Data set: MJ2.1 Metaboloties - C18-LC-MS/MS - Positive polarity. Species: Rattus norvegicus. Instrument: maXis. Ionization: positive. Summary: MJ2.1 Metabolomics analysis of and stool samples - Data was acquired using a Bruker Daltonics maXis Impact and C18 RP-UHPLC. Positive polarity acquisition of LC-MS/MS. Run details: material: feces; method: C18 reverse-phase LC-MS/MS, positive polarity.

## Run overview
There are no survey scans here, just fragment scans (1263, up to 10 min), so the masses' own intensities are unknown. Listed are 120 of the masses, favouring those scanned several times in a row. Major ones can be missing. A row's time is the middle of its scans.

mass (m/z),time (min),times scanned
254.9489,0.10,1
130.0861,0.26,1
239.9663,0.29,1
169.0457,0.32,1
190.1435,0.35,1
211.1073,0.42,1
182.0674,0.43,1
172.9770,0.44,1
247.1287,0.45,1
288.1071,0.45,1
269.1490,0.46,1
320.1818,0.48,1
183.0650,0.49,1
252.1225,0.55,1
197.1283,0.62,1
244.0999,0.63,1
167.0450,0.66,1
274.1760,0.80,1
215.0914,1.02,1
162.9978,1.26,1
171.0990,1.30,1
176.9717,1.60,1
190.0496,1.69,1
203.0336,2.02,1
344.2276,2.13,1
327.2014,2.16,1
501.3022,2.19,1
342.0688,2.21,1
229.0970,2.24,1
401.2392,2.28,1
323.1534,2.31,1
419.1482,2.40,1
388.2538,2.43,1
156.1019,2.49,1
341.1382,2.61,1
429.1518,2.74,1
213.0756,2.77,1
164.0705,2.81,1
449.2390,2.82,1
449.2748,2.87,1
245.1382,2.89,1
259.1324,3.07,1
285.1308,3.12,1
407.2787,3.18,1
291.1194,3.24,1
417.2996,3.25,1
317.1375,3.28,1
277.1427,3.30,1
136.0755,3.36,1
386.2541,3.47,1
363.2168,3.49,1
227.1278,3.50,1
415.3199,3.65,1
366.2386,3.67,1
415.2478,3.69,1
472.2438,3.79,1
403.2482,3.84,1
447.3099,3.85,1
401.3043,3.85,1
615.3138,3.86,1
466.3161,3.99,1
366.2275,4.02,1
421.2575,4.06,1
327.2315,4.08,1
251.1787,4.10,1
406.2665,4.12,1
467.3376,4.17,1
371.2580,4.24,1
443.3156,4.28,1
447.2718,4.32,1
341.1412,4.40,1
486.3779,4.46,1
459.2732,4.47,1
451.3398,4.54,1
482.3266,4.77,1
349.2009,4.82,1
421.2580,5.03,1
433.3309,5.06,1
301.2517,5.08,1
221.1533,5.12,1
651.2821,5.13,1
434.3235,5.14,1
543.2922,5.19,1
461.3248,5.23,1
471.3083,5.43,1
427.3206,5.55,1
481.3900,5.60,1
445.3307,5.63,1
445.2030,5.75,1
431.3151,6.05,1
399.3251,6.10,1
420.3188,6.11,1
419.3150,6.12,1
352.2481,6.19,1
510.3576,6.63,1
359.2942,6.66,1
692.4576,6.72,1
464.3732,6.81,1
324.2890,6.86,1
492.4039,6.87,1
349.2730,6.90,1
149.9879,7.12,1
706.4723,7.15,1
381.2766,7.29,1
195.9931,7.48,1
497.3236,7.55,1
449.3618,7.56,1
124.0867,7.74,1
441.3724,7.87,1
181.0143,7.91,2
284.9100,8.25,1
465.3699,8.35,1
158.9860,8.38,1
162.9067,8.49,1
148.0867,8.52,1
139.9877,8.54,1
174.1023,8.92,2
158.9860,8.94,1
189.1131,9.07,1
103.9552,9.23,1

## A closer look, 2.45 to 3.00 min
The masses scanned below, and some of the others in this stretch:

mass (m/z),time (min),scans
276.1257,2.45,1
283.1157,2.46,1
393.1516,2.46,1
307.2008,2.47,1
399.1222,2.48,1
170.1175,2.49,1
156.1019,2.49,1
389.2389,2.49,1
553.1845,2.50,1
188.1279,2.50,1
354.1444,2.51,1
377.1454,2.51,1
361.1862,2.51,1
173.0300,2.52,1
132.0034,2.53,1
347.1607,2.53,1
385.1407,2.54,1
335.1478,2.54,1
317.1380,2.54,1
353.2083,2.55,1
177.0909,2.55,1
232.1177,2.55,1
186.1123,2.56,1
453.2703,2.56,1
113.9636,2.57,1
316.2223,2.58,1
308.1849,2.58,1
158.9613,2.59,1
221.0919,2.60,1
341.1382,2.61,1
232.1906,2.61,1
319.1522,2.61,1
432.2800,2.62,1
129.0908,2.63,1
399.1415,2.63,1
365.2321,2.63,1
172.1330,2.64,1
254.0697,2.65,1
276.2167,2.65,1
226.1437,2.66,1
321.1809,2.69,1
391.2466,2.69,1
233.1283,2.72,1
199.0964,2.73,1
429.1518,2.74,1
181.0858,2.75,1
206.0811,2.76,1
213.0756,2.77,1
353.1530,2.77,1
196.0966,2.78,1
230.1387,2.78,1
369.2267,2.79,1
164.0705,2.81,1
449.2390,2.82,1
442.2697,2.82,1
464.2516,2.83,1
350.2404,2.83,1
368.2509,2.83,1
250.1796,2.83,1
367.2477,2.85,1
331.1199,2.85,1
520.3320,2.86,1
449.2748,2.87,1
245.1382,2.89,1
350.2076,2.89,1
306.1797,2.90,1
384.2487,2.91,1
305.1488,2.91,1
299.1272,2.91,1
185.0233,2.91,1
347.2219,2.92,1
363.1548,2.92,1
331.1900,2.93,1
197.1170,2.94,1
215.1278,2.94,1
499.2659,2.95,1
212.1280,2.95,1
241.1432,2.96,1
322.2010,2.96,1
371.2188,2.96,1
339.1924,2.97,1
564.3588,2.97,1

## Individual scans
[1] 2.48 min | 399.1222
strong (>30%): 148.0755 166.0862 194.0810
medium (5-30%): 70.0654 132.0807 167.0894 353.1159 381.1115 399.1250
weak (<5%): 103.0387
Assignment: Precursor loses H2O to 381.1115, CH2O2 to 353.1159. Ranked ion formulas (unconfirmed): C17H23N2O7S+ 0.57. Top candidate: [M+H]+ of C17H22N2O7S. If C17H23N2O7S+: peaks explained: 381.1115 C17H21N2O6S+, 353.1159 C16H21N2O5S+, 194.0810 C10H12NO3+, 166.0862 C9H12NO2+, 148.0755 C9H10NO+, 132.0807 C9H10N+, 70.0654 C4H8N+.

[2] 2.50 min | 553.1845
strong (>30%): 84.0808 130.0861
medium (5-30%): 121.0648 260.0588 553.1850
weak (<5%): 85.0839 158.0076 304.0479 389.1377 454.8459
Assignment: Low-mass fragments fit 130.0861 C6H12NO2+, 121.0648 C8H9O+, 84.0808 C5H10N+. Ranked ion formulas (unconfirmed): C25H33N2O10S+ 0.27.

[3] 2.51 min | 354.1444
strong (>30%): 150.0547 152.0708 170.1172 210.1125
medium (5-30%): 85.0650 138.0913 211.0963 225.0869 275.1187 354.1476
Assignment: Likely formula C19H19N3O4 ([M+H]+, ion C19H20N3O4+). Confidence 0.86.
Possible structures for C19H19N3O4 [M+H]+ (probability):
  Cc1ncc(CO)c(C2NC(C(=O)O)Cc3c2[nH]c2ccccc32)c1O, p=0.15
  Cc1ncc(CO)c(C=NC(Cc2c[nH]c3ccccc23)C(=O)O)c1O, p=0.10
  O=C(O)C1=CC(=CC=NC(Cc2c[nH]c3ccccc23)C(=O)O)CCN1, p=0.04
  other, p=0.71
Assigned peaks:
  m/z 354.1476 C19H20N3O4+ (precursor)
  m/z 275.1187 C18H15N2O+
  m/z 225.0869 C10H13N2O4+
  m/z 211.0963 C11H15O4+
  m/z 210.1125 C11H16NO3+
  m/z 152.0708 C8H10NO2+
  m/z 150.0547 C8H8NO2+
  m/z 138.0913 C8H12NO+
  m/z 85.0650 C5H9O+

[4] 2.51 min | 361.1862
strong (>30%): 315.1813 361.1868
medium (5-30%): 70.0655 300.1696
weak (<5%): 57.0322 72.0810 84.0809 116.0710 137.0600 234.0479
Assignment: Best ion formula, uncertain: C18H25N4O4+. Confidence 0.66.
Assigned peaks:
  m/z 361.1868 C18H25N4O4+ (precursor)
  m/z 315.1813 C17H23N4O2+
  m/z 300.1696 C17H22N3O2+
  m/z 137.0600 C8H9O2+
  m/z 116.0710 C5H10NO2+
  m/z 84.0809 C5H10N+
  m/z 72.0810 C4H10N+
  m/z 70.0655 C4H8N+

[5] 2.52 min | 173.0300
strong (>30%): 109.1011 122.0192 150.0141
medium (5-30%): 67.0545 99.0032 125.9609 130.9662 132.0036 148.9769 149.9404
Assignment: Likely inorganic or metal-containing ion. This scan alone may not settle the call. Confidence 0.78.

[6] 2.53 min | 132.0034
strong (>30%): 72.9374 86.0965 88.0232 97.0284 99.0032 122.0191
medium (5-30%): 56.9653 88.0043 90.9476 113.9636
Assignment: Not annotated.

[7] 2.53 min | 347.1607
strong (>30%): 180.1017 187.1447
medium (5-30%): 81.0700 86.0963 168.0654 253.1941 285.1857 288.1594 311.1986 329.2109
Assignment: Low-mass fragments fit 168.0654 C8H10NO3+, 86.0963 C5H12N+, 81.0700 C6H9+.

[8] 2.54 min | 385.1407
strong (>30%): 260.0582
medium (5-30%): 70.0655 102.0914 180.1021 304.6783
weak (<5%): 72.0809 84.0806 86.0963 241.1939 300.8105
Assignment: Low-mass fragments fit 102.0914 C5H12NO+, 70.0655 C4H8N+.

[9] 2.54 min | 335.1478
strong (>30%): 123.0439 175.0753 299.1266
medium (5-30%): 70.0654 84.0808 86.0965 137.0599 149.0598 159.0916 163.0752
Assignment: Precursor loses 2 H2O to 299.1266. Low-mass fragments fit 159.0916 C10H11N2+, 137.0599 C8H9O2+, 123.0439 C7H7O2+, 86.0965 C5H12N+, 84.0808 C5H10N+, 70.0654 C4H8N+.

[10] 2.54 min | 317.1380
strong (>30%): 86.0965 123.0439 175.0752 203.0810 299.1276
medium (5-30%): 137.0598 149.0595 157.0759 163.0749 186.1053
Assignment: Precursor loses H2O to 299.1276. Low-mass fragments fit 157.0759 C10H9N2+, 123.0439 C7H7O2+, 86.0965 C5H12N+.

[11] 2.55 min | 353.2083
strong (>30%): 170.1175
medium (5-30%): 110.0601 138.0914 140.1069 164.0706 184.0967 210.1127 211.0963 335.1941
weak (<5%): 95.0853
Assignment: Low-mass fragments fit 170.1175 C9H16NO2+, 140.1069 C8H14NO+, 138.0914 C8H12NO+, 110.0601 C6H8NO+.

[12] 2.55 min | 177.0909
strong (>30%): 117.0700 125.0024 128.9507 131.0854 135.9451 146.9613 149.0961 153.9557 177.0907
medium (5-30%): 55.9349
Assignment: Best ion formula, uncertain: C11H13O2+. Much of the strong signal is not assigned to this ion.

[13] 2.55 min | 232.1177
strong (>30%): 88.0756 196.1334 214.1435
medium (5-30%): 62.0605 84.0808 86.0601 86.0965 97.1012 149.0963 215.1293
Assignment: The ion is C10H18NO5+. Another ion of the same compound would help confirm this. Much of the strong signal is not assigned to this ion.

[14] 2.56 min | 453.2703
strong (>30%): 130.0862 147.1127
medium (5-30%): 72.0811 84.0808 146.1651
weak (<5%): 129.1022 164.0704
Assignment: Best ion formula, uncertain: C22H37N4O6+. Another ion of the same compound would help confirm this. Confidence 0.89.
Assigned peaks:
  m/z 147.1127 C6H15N2O2+
  m/z 146.1651 C7H20N3+
  m/z 130.0862 C6H12NO2+
  m/z 129.1022 C6H13N2O+
  m/z 84.0808 C5H10N+
  m/z 72.0811 C4H10N+

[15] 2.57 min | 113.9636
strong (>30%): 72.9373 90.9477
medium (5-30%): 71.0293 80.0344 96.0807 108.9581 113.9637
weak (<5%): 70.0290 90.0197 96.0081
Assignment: Probably not a sample metabolite as such: iron adduct ion, FeC2H4NO+. Confidence 0.97.

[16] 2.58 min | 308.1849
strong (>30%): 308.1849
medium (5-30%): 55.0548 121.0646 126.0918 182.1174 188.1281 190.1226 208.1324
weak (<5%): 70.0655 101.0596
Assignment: Best ion formula, uncertain: C17H26NO4+. Confidence 0.74.
Assigned peaks:
  m/z 308.1849 C17H26NO4+ (precursor)
  m/z 208.1324 C12H18NO2+
  m/z 190.1226 C12H16NO+
  m/z 188.1281 C9H18NO3+
  m/z 182.1174 C10H16NO2+
  m/z 126.0918 C7H12NO+
  m/z 121.0646 C8H9O+
  m/z 101.0596 C5H9O2+
  m/z 70.0655 C4H8N+
  m/z 55.0548 C4H7+

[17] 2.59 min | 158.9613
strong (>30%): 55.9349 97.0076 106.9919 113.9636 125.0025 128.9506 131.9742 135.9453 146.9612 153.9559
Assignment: Likely inorganic or metal-containing ion. Confidence 0.80.

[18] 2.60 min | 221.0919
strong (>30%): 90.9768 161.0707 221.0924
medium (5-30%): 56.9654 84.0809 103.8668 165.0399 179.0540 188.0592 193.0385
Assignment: Best ion formula, uncertain: C11H13N2O3+. Confidence 0.51.
Assigned peaks:
  m/z 221.0924 C11H13N2O3+ (precursor)
  m/z 161.0707 C9H9N2O+
  m/z 84.0809 C5H10N+

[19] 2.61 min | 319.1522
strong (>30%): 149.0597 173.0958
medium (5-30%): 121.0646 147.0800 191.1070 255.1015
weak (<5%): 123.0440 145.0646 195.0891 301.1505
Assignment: Best ion formula, uncertain: C18H23O5+. Confidence 0.70.
Assigned peaks:
  m/z 255.1015 C16H15O3+
  m/z 191.1070 C12H15O2+
  m/z 173.0958 C12H13O+
  m/z 149.0597 C9H9O2+
  m/z 147.0800 C10H11O+
  m/z 121.0646 C8H9O+

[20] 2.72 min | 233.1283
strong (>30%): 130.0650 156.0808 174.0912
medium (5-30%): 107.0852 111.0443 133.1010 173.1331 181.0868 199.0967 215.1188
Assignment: Tentatively N-acetyl-l-tryptophanol, CC(=O)NC(CO)Cc1c[nH]c2ccccc12 (C13H16N2O2, [M+H]+). Confidence 0.59.
Possible structures for C13H16N2O2 [M+H]+ (probability):
  N-acetyl-l-tryptophanol, CC(=O)NC(CO)Cc1c[nH]c2ccccc12, p=0.59
  other, p=0.41
Assigned peaks:
  m/z 215.1188 C13H15N2O+
  m/z 174.0912 C11H12NO+
  m/z 156.0808 C11H10N+
  m/z 133.1010 C10H13+
  m/z 130.0650 C9H8N+
  m/z 111.0443 C6H7O2+
  m/z 107.0852 C8H11+

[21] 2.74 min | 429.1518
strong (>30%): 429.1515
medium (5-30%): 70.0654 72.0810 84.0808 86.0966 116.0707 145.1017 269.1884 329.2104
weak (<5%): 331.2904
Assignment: Low-mass fragments fit 145.1017 C11H13+, 116.0707 C5H10NO2+, 86.0966 C5H12N+, 84.0808 C5H10N+, 72.0810 C4H10N+, 70.0654 C4H8N+.

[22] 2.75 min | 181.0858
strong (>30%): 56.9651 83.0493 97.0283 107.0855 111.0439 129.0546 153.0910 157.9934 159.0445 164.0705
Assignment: Best ion formula, uncertain: C10H13O3+. Confidence 0.73.
Assigned peaks:
  m/z 153.0910 C9H13O2+
  m/z 129.0546 C6H9O3+
  m/z 111.0439 C6H7O2+
  m/z 107.0855 C8H11+
  m/z 97.0283 C5H5O2+
  m/z 83.0493 C5H7O+

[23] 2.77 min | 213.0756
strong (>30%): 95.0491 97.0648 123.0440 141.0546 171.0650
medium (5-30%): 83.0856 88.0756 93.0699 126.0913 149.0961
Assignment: Likely formula C10H12O5 ([M+H]+, ion C10H13O5+). Confidence 0.75.
Assigned peaks:
  m/z 171.0650 C8H11O4+
  m/z 141.0546 C7H9O3+
  m/z 123.0440 C7H7O2+
  m/z 97.0648 C6H9O+
  m/z 95.0491 C6H7O+
  m/z 93.0699 C7H9+
  m/z 83.0856 C6H11+

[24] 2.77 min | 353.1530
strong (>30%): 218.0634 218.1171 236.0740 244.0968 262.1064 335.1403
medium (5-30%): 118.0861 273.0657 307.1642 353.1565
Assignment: Low-mass fragments fit 118.0861 C5H12NO2+.

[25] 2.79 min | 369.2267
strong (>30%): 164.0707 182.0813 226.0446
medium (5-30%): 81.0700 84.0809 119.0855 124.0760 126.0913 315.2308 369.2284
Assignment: Low-mass fragments fit 126.0913 C7H12NO+, 124.0760 C7H10NO+, 119.0855 C9H11+, 84.0809 C5H10N+, 81.0700 C6H9+.

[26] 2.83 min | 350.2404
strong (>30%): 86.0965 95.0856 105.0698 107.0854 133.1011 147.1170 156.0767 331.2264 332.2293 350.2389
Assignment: Low-mass fragments fit 156.0767 C6H10N3O2+, 147.1170 C11H15+, 133.1011 C10H13+, 107.0854 C8H11+, 105.0698 C8H9+, 95.0856 C7H11+, 86.0965 C5H12N+.

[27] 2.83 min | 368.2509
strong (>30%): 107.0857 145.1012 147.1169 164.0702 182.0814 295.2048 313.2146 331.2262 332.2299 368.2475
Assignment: Precursor loses 2 H2O to 332.2299. Low-mass fragments fit 147.1169 C11H15+, 145.1012 C11H13+, 107.0857 C8H11+.

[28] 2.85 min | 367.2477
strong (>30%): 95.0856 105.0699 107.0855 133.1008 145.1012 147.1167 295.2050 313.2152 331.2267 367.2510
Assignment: Precursor loses 2 H2O to 331.2267, 3 H2O to 313.2152. Low-mass fragments fit 147.1167 C11H15+, 145.1012 C11H13+, 133.1008 C10H13+, 107.0855 C8H11+, 105.0699 C8H9+, 95.0856 C7H11+.

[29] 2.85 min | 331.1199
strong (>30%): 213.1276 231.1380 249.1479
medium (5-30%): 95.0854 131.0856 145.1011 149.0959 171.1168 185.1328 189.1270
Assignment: Low-mass fragments fit 171.1168 C13H15+, 149.0959 C10H13O+, 145.1011 C11H13+, 131.0856 C10H11+, 95.0854 C7H11+. Ranked ion formulas (unconfirmed): C15H23O6S+ 0.13.

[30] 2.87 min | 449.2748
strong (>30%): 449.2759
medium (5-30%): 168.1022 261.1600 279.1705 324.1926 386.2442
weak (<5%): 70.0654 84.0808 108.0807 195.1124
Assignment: Best ion formula, uncertain: C23H37N4O5+. This scan alone may not settle the call. Confidence 0.73.
Assigned peaks:
  m/z 449.2759 C23H37N4O5+ (precursor)
  m/z 386.2442 C22H32N3O3+
  m/z 324.1926 C16H26N3O4+
  m/z 279.1705 C15H23N2O3+
  m/z 261.1600 C15H21N2O2+
  m/z 195.1124 C10H15N2O2+
  m/z 168.1022 C9H14NO2+
  m/z 108.0807 C7H10N+
  m/z 84.0808 C5H10N+
  m/z 70.0654 C4H8N+

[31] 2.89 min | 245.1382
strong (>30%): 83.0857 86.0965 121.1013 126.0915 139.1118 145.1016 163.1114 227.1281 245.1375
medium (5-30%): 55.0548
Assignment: Precursor loses H2O to 227.1281, C6H10O5 to 83.0857. Low-mass fragments fit 145.1016 C11H13+, 139.1118 C9H15O+, 126.0915 C7H12NO+, 121.1013 C9H13+, 86.0965 C5H12N+, 83.0857 C6H11+, 55.0548 C4H7+.

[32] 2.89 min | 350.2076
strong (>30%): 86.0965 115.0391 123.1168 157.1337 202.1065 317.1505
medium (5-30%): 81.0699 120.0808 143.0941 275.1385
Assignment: [M+H]+ of C18H27N3O4; a weak lead is Ile-Ala-Phe, CCC(C)C(N)C(=O)NC(C)C(=O)NC(Cc1ccccc1)C(=O)O or something close to it. Confidence 0.62. Likely class: Polypeptides. This scan alone may not settle the call.
Assigned peaks:
  m/z 275.1385 C15H19N2O3+
  m/z 202.1065 C9H16NO4+
  m/z 157.1337 C8H17N2O+
  m/z 123.1168 C9H15+
  m/z 120.0808 C8H10N+
  m/z 115.0391 C5H7O3+
  m/z 86.0965 C5H12N+
  m/z 81.0699 C6H9+

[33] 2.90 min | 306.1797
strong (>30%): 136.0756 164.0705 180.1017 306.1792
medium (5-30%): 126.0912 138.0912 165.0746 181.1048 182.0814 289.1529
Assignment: Best ion formula, uncertain: C16H24N3O3+. This scan alone may not settle the call. Confidence 0.70.
Assigned peaks:
  m/z 306.1792 C16H24N3O3+ (precursor)
  m/z 182.0814 C9H12NO3+
  m/z 180.1017 C10H14NO2+
  m/z 164.0705 C9H10NO2+
  m/z 138.0912 C8H12NO+
  m/z 136.0756 C8H10NO+
  m/z 126.0912 C7H12NO+

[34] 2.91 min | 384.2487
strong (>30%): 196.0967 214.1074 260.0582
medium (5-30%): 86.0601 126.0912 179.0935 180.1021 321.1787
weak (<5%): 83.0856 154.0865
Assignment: Low-mass fragments fit 126.0912 C7H12NO+, 86.0601 C4H8NO+.

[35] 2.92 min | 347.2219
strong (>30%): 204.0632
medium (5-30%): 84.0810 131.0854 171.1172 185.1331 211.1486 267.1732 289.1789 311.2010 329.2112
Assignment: Precursor loses H2O to 329.2112, 2 H2O to 311.2010. Low-mass fragments fit 171.1172 C13H15+, 131.0854 C10H11+, 84.0810 C5H10N+.

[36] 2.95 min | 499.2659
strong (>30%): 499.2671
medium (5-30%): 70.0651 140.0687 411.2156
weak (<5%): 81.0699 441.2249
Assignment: Low-mass fragments fit 81.0699 C6H9+, 70.0651 C4H8N+.

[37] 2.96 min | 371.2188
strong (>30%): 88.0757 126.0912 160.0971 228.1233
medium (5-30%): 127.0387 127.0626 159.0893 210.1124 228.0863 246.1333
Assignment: The ion is C21H32NaO4+. Another ion of the same compound would help confirm this. Much of the strong signal is not assigned to this ion.

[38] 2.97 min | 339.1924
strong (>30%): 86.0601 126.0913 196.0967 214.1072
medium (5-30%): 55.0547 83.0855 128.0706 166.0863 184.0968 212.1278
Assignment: Best ion formula, uncertain: C20H28NaO3+. The call may need more than this one scan. Much of the strong signal is not assigned to this ion.

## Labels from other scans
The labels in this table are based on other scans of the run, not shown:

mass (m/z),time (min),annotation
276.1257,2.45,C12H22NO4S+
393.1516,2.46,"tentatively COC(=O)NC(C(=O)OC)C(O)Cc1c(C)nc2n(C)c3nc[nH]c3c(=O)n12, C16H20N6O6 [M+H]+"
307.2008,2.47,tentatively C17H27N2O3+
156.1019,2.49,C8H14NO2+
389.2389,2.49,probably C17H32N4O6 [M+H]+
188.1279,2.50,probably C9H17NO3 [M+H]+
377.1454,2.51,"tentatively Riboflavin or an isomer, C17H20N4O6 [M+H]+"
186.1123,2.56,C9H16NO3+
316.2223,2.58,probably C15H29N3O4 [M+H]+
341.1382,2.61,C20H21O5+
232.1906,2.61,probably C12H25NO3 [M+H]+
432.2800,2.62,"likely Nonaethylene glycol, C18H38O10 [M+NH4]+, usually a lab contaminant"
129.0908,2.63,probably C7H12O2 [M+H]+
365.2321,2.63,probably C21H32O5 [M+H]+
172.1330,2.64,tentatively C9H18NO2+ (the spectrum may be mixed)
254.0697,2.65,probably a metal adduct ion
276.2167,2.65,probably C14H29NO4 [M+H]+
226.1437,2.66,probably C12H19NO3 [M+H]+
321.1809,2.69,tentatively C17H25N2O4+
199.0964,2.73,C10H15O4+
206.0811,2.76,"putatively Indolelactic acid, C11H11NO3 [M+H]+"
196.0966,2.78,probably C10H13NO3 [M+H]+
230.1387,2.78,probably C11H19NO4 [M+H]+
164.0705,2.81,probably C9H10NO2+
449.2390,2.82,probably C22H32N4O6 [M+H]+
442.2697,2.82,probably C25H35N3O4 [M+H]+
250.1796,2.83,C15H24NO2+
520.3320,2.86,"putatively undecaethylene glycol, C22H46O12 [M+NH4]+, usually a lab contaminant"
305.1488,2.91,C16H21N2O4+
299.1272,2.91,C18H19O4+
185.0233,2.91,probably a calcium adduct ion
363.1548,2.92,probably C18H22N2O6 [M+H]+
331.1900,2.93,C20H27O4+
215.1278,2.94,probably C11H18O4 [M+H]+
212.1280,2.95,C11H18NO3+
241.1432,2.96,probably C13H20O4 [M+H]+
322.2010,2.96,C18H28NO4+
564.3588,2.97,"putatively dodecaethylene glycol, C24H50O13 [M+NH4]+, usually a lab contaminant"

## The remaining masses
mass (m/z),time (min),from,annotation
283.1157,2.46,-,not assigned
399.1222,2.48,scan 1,not assigned
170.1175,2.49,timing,probably [M+H-H2O]+ of the molecule that gives 188.1279 (C9H17NO3)
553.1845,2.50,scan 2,not assigned
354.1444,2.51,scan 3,probably C19H19N3O4 [M+H]+
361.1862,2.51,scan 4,tentatively C18H25N4O4+
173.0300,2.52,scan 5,probably an inorganic or metal-containing ion
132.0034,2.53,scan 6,not assigned
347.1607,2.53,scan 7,not assigned
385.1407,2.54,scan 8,not assigned
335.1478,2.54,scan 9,not assigned
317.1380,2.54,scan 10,not assigned
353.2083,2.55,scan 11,not assigned
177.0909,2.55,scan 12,tentatively C11H13O2+ (the spectrum may be mixed)
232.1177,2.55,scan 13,probably C10H18NO5+ (the spectrum may be mixed)
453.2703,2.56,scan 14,tentatively C22H37N4O6+
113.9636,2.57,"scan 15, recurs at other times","probably an iron adduct ion (perhaps background, or a peak's tail)"
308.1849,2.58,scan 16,tentatively C17H26NO4+
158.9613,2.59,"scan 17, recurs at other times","probably an inorganic or metal-containing ion (perhaps background, or a peak's tail)"
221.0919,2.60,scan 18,tentatively C11H13N2O3+
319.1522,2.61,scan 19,tentatively C18H23O5+
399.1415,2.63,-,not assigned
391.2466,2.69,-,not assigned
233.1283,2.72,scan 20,"tentatively N-acetyl-l-tryptophanol, C13H16N2O2 [M+H]+"
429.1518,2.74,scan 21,not assigned
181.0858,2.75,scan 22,tentatively C10H13O3+
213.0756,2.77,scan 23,probably C10H12O5 [M+H]+
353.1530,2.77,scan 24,not assigned
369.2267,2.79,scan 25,not assigned
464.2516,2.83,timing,probably [M+Na]+ of the molecule that gives 442.2697 (C25H35N3O4)
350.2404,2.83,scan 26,not assigned
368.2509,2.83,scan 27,not assigned
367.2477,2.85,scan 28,not assigned
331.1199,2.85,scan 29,not assigned
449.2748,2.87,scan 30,tentatively C23H37N4O5+
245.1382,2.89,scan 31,not assigned
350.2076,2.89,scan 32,"tentatively Ile-Ala-Phe or an isomer, C18H27N3O4 [M+H]+"
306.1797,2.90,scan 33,tentatively C16H24N3O3+
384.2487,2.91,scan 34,not assigned
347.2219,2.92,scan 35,not assigned
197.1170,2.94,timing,probably [M+H-H2O]+ of the molecule that gives 215.1278 (C11H18O4)
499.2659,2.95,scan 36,not assigned
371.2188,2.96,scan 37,probably C21H32NaO4+ (the spectrum may be mixed)
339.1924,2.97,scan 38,tentatively C20H28NaO3+ (the spectrum may be mixed)

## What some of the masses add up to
- At 2.50 min, 2 masses probably come from one molecule, C9H17NO3: 188.1279 [M+H]+ and 170.1175 [M+H-H2O]+.
- At 2.82 min, 2 masses probably come from one molecule, C25H35N3O4: 442.2697 [M+H]+ and 464.2516 [M+Na]+.
- At 2.94 min, 2 masses probably come from one molecule, C11H18O4: 215.1278 [M+H]+ and 197.1170 [M+H-H2O]+.